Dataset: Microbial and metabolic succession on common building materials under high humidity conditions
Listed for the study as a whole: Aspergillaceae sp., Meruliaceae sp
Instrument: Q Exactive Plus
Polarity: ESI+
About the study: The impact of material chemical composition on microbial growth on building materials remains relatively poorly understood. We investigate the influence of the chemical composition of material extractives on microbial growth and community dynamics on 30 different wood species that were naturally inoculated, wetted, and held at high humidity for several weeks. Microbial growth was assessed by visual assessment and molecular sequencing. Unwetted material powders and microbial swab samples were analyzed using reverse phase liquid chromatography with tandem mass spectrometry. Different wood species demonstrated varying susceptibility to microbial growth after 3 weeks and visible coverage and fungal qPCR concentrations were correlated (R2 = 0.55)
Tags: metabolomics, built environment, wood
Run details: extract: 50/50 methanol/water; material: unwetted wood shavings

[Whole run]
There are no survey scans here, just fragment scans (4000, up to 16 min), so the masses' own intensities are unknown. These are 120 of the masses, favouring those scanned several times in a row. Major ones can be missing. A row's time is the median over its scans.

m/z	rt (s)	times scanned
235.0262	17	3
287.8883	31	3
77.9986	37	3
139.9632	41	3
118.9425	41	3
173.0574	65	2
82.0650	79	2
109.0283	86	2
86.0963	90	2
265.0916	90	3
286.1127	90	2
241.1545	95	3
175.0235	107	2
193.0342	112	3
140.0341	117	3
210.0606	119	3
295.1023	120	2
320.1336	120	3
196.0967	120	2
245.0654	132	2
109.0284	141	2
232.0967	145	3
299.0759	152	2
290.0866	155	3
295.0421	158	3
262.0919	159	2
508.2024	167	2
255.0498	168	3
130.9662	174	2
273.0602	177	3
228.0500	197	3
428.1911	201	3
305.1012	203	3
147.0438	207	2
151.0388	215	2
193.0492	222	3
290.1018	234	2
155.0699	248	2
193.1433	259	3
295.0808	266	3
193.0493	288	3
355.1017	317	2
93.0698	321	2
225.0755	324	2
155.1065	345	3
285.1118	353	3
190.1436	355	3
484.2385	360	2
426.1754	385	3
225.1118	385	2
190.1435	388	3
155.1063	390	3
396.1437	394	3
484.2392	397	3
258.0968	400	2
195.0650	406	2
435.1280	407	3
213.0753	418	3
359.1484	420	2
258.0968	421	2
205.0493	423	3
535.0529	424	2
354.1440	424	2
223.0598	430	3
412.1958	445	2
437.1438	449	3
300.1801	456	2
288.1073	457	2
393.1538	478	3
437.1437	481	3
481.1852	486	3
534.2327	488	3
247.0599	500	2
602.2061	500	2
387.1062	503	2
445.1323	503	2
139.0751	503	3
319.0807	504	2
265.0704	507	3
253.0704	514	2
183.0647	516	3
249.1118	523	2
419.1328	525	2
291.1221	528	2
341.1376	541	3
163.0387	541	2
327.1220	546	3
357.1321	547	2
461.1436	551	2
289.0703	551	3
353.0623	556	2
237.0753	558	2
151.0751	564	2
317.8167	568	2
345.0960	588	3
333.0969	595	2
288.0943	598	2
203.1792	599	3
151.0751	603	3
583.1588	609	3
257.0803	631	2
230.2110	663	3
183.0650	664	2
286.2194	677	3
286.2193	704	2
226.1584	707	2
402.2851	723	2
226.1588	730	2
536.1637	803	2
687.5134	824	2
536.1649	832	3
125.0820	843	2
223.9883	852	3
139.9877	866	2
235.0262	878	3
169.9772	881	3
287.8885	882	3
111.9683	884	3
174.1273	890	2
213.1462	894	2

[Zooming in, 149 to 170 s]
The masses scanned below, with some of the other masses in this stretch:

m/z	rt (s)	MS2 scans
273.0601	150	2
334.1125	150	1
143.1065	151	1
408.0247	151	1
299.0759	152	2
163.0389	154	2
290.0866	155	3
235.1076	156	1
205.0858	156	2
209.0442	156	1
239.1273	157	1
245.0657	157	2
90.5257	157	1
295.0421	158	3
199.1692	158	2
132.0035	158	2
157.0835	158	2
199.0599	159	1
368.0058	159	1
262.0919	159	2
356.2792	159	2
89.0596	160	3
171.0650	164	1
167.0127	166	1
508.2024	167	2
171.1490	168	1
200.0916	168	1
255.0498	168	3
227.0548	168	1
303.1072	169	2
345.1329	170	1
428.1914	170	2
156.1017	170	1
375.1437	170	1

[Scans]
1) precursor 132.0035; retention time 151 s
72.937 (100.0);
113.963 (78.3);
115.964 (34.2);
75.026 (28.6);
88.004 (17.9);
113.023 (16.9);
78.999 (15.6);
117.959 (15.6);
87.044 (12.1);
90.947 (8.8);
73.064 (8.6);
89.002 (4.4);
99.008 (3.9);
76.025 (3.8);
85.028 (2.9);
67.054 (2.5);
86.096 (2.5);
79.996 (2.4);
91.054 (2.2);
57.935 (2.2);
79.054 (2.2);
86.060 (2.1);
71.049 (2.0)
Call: Unknown.

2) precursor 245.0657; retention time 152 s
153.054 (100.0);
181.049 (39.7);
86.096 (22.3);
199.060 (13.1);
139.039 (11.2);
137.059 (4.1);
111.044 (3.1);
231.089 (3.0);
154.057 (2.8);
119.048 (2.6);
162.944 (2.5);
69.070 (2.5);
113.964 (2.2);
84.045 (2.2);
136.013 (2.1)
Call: Precursor loses CH2O2 to 199.060, CH2O2 + H2O to 181.049. Low-mass fragments fit 153.054 C8H9O3+, 139.039 C7H7O3+.

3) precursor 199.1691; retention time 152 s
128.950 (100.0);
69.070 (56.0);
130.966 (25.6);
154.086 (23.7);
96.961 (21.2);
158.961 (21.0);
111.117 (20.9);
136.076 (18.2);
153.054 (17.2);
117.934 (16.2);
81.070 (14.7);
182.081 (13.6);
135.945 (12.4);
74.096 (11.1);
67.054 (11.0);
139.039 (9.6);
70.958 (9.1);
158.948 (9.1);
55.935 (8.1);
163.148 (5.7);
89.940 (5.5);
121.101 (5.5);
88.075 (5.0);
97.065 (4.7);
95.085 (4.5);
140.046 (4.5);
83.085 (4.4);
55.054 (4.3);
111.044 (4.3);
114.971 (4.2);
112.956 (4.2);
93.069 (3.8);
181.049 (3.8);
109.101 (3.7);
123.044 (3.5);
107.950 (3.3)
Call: Likely formula C12H22O2 ([M+H]+, ion C12H23O2+). Some main peaks are unassigned, so the spectrum may be mixed.

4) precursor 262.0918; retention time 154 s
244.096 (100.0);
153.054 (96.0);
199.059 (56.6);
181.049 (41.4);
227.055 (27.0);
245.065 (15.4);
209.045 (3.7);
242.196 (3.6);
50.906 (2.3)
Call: Likely formula C10H12O7 ([M+NH4]+, ion C10H16NO7+).
Peak formulas, by exact mass: 153.054 C8H9O3+; 181.049 C9H9O4+; 199.059 C9H11O5+ (CH5NO2 lost); 227.055 C10H11O6+ (H2O + NH3 lost); 245.065 C10H13O7+ (NH3 lost)

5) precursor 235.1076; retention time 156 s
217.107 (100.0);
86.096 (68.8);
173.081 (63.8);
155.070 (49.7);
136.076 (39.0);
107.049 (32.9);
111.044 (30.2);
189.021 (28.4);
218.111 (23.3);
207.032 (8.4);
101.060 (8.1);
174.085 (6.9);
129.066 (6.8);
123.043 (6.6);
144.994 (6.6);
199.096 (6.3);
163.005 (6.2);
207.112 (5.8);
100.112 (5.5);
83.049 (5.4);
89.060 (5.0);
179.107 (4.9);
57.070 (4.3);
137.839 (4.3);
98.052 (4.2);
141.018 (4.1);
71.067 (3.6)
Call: Likely formula C12H14N2O3 ([M+H]+, ion C12H15N2O3+).

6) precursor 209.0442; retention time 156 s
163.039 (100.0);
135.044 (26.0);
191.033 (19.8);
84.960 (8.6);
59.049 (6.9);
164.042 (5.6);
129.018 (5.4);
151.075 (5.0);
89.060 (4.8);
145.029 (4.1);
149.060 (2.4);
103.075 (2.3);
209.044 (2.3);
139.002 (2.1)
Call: Ion formula C10H9O5+; adduct and structure open.
Peak formulas, by exact mass: 129.018 C5H5O4+ (C5H4O lost); 135.044 C8H7O2+ (C2H2O3 lost); 145.029 C9H5O2+ (CH2O2 + H2O lost); 163.039 C9H7O3+ (CH2O2 lost); 191.033 C10H7O4+ (H2O lost); 209.044 C10H9O5+ precursor

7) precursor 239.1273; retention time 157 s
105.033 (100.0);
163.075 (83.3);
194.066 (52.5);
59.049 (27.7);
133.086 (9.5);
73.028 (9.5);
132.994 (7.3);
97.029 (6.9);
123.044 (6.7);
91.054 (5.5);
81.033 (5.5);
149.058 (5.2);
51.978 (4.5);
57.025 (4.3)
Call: Likely formula C13H18O4 ([M+H]+, ion C13H19O4+).
Peak formulas, by exact mass: 59.049 C3H7O+; 73.028 C3H5O2+; 81.033 C5H5O+; 91.054 C7H7+; 97.029 C5H5O2+; 105.033 C7H5O+; 123.044 C7H7O2+; 133.086 C6H13O3+; 163.075 C10H11O2+ (C3H8O2 lost)
Ranked candidates for C13H18O4 [M+H]+: 2-[2-(2-methoxyethoxy)ethoxy]-1-phenylethanone, COCCOCCOCC(=O)c1ccccc1: 14%; 1-(2-hydroxypropoxy)propan-2-yl benzoate, CC(O)COCC(C)OC(=O)c1ccccc1: 9%; not listed: 77%

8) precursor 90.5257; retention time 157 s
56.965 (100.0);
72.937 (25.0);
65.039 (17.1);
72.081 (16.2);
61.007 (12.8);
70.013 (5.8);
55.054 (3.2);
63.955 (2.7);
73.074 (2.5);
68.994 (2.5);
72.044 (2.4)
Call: No annotation.

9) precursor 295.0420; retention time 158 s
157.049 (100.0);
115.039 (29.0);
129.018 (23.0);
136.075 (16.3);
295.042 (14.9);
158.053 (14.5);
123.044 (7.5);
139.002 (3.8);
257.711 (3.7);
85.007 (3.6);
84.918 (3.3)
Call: Best ion formula, uncertain: C11H12NaO8+. This ion alone may not settle the call.
Peak formulas, by exact mass: 115.039 C5H7O3+; 123.044 C7H7O2+; 129.018 C5H5O4+; 157.049 C7H9O4+; 295.042 C11H12NaO8+ precursor

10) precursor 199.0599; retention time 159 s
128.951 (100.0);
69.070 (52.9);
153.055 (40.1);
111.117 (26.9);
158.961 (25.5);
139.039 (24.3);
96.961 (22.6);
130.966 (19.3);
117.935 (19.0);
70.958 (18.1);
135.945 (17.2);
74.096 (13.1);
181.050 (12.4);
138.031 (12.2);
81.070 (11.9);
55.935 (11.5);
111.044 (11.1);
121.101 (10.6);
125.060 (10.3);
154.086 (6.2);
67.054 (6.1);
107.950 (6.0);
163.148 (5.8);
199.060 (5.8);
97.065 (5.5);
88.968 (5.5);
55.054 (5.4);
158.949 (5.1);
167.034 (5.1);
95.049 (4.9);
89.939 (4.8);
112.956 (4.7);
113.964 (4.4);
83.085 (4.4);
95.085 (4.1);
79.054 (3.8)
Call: Ion formula C9H11O5+; adduct and structure open. A better scan would help confirm this. Some main peaks are unassigned, so the spectrum may be mixed.

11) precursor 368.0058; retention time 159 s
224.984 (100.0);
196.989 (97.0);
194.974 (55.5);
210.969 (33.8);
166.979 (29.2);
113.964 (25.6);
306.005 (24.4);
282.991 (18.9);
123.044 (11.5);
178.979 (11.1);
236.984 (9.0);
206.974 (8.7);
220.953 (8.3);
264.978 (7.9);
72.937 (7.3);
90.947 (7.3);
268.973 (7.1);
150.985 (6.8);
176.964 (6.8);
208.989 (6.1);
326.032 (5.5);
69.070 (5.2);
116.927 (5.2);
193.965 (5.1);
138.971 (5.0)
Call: Reads as inorganic or metal-containing ion.

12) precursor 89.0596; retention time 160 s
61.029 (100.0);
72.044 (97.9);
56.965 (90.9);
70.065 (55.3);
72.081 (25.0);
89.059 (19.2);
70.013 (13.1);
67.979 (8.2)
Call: Precursor loses C2H4 to 61.029. Low-mass fragments fit 61.029 C2H5O2+.

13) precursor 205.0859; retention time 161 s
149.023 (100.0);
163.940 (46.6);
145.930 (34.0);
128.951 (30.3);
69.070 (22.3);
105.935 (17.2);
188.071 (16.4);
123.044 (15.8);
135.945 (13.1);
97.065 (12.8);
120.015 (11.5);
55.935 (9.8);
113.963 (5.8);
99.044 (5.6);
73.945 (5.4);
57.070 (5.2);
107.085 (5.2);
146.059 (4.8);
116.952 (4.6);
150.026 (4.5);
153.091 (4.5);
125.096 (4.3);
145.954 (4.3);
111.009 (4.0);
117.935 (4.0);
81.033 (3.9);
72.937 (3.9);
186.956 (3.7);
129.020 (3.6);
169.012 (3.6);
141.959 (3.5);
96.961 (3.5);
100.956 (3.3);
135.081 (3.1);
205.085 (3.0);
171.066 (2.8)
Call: Best ion formula, uncertain: C12H13O3+. Some main peaks are unassigned, so the spectrum may be mixed.

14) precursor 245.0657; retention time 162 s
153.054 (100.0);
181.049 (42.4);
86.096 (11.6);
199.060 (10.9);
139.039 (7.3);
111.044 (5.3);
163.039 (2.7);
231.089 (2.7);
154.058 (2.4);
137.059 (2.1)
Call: Comes out with scan 4, and together they fit one molecule, C10H12O7, as [M+NH4]+ there and [M+H]+ here. The ion is then C10H13O7+.
Peak formulas, by exact mass: 111.044 C6H7O2+; 139.039 C7H7O3+; 153.054 C8H9O3+ (C2H4O4 lost); 181.049 C9H9O4+ (CH2O2 + H2O lost); 199.060 C9H11O5+ (CH2O2 lost)

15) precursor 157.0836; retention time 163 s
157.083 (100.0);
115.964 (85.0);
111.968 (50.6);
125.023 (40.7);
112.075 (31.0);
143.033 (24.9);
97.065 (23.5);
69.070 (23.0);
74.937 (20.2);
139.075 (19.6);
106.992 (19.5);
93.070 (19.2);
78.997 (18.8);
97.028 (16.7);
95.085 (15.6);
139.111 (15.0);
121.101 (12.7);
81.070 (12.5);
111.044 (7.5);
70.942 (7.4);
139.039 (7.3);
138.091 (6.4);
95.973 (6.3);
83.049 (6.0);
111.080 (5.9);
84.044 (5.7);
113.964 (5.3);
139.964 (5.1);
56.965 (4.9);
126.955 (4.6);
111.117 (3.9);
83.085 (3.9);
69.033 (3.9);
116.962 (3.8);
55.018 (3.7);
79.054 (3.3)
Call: Best ion formula, uncertain: C6H14NaO3+. A better scan would help confirm this. Some main peaks are unassigned, so the spectrum may be mixed.

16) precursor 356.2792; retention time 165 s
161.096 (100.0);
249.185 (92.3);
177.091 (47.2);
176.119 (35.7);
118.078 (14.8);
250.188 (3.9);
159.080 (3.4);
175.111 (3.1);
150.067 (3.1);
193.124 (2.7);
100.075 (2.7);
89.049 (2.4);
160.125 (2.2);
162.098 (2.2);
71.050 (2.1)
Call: Tentatively 1,4-bis(2-tert-butylperoxypropan-2-yl)benzene, CC(C)(C)OOC(C)(C)c1ccc(C(C)(C)OOC(C)(C)C)cc1 (C20H34O4, [M+NH4]+).
Peak formulas, by exact mass: 118.078 C9H10+•; 161.096 C11H13O+; 176.119 C12H16O+•; 177.091 C11H13O2+
Ranked candidates for C20H34O4 [M+NH4]+: 1,4-bis(2-tert-butylperoxypropan-2-yl)benzene, CC(C)(C)OOC(C)(C)c1ccc(C(C)(C)OOC(C)(C)C)cc1: 57%; not listed: 43%

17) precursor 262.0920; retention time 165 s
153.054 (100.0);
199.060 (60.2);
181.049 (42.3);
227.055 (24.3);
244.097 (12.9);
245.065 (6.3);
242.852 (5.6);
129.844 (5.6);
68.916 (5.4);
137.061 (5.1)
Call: Ion formula C10H16NO7+; adduct and structure open.
Peak formulas, by exact mass: 153.054 C8H9O3+; 181.049 C9H9O4+; 199.060 C9H11O5+ (CH5NO2 lost); 227.055 C10H11O6+ (H2O + NH3 lost); 245.065 C10H13O7+ (NH3 lost)

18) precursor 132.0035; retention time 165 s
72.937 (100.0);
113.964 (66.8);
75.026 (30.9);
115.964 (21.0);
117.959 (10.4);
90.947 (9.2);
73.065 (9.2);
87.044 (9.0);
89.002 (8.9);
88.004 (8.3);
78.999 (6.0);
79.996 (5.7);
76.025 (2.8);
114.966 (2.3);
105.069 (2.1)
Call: Unknown.

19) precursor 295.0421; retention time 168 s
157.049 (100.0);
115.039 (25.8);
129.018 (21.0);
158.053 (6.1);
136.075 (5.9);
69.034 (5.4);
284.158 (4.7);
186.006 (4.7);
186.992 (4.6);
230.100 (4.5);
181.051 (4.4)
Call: Ion formula C11H12NaO8+; adduct and structure open. This ion alone may not settle the call.
Peak formulas, by exact mass: 69.034 C4H5O+; 115.039 C5H7O3+; 129.018 C5H5O4+; 157.049 C7H9O4+

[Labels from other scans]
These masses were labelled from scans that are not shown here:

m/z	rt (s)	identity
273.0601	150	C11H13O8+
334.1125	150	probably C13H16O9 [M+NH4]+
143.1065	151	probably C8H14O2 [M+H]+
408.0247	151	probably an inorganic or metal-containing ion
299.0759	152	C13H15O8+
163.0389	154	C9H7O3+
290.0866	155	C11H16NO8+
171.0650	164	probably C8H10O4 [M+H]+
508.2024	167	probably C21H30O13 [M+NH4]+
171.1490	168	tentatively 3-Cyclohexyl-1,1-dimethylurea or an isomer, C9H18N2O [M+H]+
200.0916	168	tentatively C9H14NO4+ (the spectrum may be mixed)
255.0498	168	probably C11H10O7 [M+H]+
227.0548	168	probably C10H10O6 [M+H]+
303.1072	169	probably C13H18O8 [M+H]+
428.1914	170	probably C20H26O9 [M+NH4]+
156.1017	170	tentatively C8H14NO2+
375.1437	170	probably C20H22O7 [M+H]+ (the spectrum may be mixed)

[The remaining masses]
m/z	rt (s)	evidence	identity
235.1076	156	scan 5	probably C12H14N2O3 [M+H]+
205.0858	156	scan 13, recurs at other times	tentatively C12H13O3+ (the spectrum may be mixed) (perhaps background, or a peak's tail)
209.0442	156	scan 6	C10H9O5+
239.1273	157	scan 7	probably C13H18O4 [M+H]+
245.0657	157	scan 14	probably C10H12O7 [M+H]+
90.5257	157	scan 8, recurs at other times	unknown (perhaps background, or a peak's tail)
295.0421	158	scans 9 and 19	tentatively C11H12NaO8+
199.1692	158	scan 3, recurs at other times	probably C12H22O2 [M+H]+ (the spectrum may be mixed) (perhaps background, or a peak's tail)
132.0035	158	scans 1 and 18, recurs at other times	unknown (perhaps background, or a peak's tail)
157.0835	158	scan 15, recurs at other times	tentatively C6H14NaO3+ (the spectrum may be mixed) (perhaps background, or a peak's tail)
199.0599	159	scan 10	probably C9H11O5+ (the spectrum may be mixed)
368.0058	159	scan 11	probably an inorganic or metal-containing ion
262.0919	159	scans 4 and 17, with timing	probably [M+NH4]+ of the molecule that gives 245.0657 (C10H12O7)
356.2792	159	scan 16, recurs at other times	tentatively 1,4-bis(2-tert-butylperoxypropan-2-yl)benzene, C20H34O4 [M+NH4]+, usually a lab contaminant (perhaps background, or a peak's tail)
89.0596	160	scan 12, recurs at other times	unknown (perhaps background, or a peak's tail)
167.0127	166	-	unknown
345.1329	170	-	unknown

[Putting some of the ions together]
- At 157 s, 2 masses probably come from one molecule, C10H12O7: 245.0657 [M+H]+ and 262.0919 [M+NH4]+.